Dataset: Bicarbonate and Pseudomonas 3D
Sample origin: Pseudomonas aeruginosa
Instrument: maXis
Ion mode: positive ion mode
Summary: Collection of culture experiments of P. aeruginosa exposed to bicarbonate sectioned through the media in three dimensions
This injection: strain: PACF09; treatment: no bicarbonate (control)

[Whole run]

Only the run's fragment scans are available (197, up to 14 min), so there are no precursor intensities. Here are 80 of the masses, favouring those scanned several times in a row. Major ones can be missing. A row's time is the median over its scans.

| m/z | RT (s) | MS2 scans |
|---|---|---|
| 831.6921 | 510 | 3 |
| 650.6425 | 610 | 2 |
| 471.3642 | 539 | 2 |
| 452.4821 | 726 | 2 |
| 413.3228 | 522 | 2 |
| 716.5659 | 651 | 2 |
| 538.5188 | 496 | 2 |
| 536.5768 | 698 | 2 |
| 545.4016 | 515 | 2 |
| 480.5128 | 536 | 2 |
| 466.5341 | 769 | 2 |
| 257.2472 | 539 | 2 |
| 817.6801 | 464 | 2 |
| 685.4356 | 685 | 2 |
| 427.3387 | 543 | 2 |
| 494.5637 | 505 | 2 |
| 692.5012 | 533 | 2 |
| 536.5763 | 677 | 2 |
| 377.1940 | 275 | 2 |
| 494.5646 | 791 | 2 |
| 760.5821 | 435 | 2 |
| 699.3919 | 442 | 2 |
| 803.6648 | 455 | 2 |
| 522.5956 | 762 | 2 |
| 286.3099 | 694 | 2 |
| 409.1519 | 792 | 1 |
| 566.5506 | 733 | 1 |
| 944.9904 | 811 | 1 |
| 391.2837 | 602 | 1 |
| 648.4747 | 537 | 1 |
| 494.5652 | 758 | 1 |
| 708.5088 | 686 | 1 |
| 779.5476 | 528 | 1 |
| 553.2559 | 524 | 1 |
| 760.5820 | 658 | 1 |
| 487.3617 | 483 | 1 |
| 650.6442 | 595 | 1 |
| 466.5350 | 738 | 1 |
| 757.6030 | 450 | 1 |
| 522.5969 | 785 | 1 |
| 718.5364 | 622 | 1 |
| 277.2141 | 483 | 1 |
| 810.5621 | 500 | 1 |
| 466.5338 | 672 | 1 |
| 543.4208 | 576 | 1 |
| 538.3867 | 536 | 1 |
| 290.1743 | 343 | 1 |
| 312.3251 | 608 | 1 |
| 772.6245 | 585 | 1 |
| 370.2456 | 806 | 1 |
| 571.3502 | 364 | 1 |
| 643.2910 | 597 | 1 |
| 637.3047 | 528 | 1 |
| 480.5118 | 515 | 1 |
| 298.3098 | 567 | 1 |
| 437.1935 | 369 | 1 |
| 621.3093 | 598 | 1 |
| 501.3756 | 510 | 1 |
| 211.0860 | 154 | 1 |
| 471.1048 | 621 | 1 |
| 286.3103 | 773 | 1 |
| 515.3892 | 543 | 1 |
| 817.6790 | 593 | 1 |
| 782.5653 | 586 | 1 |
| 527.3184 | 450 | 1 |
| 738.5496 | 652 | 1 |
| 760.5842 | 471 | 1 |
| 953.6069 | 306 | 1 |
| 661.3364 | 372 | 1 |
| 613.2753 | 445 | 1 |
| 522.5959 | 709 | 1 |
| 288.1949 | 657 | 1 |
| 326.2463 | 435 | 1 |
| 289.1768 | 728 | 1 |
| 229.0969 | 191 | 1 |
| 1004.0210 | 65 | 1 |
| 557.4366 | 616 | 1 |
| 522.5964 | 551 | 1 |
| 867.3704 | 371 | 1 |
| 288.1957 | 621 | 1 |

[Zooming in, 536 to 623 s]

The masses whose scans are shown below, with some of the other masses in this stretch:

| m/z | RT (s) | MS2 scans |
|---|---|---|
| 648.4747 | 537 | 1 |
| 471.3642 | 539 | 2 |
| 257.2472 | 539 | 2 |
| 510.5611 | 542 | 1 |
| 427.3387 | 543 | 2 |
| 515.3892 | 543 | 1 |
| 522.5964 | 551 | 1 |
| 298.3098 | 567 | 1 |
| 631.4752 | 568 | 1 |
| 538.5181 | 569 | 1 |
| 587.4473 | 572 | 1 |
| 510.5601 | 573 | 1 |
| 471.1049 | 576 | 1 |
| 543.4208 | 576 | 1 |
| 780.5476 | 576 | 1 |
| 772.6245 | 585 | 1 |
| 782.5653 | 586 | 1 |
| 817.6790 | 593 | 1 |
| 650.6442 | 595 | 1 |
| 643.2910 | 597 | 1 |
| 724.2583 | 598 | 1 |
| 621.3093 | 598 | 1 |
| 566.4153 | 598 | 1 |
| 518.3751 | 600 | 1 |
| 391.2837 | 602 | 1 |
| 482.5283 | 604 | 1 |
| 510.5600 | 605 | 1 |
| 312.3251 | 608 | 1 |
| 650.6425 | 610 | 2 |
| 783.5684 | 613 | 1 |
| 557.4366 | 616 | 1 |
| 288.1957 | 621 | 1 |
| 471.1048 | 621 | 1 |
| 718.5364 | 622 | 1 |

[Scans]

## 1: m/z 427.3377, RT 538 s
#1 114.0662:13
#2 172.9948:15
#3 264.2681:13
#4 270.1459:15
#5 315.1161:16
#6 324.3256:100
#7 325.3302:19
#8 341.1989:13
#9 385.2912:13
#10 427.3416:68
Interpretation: Neutral losses: C3H6 to 385.2912.

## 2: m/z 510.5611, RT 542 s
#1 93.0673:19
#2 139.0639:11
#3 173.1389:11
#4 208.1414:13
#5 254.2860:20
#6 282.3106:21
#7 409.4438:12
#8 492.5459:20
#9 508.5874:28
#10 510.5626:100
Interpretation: Best ion formula, uncertain: C34H72NO+. A better scan would help confirm this.

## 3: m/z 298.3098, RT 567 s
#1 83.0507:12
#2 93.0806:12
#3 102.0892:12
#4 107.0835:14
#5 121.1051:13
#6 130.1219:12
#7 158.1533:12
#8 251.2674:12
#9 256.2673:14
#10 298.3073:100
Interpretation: Best ion formula, uncertain: C19H40NO+. Some main peaks are unassigned, so the spectrum may be mixed.

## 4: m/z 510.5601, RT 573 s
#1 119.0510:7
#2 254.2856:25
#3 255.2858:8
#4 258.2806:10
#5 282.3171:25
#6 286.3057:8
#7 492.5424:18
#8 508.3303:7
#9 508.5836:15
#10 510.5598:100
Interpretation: Best ion formula, uncertain: C34H72NO+.

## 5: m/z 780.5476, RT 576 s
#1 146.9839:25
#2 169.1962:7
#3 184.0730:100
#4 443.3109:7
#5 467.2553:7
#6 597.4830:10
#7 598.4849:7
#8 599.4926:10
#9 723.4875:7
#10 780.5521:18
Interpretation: Likely the lipid PC 36:5 (C44H78NO8P, [M+H]+). A better scan would help confirm this.
Peak formulas, by exact mass: 146.9839: C4H4O4P+ | 184.0730: C5H15NO4P+ | 443.3109: C21H48O7P+ | 467.2553: C25H40O6P+ | 598.4849: C38H64NO4+ | 780.5521: precursor

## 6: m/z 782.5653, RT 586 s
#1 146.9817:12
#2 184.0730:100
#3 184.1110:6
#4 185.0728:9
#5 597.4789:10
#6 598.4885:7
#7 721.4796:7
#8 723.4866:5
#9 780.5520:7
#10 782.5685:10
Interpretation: Best ion formula, uncertain: C44H81NO8P+. Likely class: Glycerophospholipids.
Peak formulas, by exact mass: 184.0730: C5H15NO4P+ | 184.1110: C13H14N+ | 782.5685: precursor

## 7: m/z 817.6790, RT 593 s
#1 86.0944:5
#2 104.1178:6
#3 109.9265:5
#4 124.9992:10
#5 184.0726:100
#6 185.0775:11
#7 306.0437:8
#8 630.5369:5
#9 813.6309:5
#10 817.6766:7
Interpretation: Best ion formula, uncertain: C46H94N2O7P+. Likely class: Glycerophospholipids.
Peak formulas, by exact mass: 184.0726: C5H15NO4P+ | 817.6766: precursor

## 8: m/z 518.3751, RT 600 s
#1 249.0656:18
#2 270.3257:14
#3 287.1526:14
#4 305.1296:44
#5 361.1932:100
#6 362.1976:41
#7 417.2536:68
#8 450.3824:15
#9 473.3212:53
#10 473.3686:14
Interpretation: No confident match or formula.

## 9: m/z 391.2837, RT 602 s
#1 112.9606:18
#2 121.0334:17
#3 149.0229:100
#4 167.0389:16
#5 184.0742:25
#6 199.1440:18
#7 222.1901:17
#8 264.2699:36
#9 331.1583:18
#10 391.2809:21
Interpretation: Best ion formula, uncertain: C24H39O4+. Some main peaks are unassigned, so the spectrum may be mixed.

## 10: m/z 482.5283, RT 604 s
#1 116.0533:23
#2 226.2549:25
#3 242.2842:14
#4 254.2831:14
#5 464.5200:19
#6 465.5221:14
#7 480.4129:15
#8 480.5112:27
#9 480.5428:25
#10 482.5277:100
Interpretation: Best ion formula, uncertain: C32H68NO+. A better scan would help confirm this.

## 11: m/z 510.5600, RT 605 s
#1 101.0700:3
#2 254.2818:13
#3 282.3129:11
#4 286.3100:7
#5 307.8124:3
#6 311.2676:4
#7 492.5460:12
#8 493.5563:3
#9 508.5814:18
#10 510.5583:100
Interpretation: Best ion formula, uncertain: C34H72NO+.

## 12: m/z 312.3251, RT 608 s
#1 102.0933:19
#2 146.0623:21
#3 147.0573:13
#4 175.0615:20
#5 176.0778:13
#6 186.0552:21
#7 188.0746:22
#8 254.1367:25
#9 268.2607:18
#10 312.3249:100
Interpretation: Best ion formula, uncertain: C20H42NO+. A better scan would help confirm this. Some main peaks are unassigned, so the spectrum may be mixed.

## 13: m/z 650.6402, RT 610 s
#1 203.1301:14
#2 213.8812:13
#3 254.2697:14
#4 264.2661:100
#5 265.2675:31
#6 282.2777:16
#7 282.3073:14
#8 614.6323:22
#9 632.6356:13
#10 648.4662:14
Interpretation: Best ion formula, uncertain: C42H84NO3+. A better scan would help confirm this.

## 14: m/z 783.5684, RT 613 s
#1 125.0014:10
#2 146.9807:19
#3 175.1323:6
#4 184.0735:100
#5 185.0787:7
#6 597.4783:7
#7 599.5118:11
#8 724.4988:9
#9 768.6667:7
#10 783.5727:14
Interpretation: Tentatively the lipid SM 38:5;O4 (C43H79N2O8P, [M+H]+).
Peak formulas, by exact mass: 175.1323: C9H19O3+ | 184.0735: C5H15NO4P+ | 783.5727: precursor

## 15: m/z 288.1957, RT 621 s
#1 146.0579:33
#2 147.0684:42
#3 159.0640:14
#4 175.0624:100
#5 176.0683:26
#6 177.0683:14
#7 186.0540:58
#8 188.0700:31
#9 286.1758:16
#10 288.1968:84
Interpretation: Composition C18H26NO2+; not identified further.

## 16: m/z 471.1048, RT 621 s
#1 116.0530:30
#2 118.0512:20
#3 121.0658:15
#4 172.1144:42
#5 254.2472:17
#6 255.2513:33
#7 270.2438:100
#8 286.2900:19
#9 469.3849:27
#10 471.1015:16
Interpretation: Small ions: 121.0658 C8H9O+.

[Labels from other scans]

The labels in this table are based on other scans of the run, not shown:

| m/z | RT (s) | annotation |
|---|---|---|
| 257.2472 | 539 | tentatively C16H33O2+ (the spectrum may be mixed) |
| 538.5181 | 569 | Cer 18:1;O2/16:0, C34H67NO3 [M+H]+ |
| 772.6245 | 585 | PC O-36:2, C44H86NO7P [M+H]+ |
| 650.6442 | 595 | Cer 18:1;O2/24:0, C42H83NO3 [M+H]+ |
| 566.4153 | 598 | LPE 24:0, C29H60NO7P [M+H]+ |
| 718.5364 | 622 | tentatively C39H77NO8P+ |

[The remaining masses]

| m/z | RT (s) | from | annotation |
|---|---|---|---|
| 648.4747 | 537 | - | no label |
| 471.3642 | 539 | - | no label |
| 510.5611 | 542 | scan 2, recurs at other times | tentatively C34H72NO+ (perhaps background, or a peak's tail) |
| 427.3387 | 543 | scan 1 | no label |
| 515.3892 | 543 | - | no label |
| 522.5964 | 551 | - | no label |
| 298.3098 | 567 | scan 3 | tentatively C19H40NO+ (the spectrum may be mixed) |
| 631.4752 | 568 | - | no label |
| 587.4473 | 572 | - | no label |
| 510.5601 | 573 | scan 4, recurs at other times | tentatively C34H72NO+ (perhaps background, or a peak's tail) |
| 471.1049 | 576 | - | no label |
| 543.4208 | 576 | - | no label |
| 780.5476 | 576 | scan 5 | likely PC 36:5, C44H78NO8P [M+H]+ |
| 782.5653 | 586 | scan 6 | tentatively C44H81NO8P+ |
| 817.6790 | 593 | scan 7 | tentatively C46H94N2O7P+ |
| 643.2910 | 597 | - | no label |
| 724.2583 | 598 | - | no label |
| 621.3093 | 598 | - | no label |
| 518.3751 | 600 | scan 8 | no label |
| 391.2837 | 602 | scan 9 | tentatively C24H39O4+ (the spectrum may be mixed) |
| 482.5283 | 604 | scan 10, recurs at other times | tentatively C32H68NO+ (perhaps background, or a peak's tail) |
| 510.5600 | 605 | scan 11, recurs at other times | tentatively C34H72NO+ (perhaps background, or a peak's tail) |
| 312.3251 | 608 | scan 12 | tentatively C20H42NO+ (the spectrum may be mixed) |
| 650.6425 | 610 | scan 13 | tentatively C42H84NO3+ |
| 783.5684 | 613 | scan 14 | tentatively SM 38:5;O4, C43H79N2O8P [M+H]+ |
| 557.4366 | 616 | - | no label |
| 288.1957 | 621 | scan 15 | probably C18H26NO2+ |
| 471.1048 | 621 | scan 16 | no label |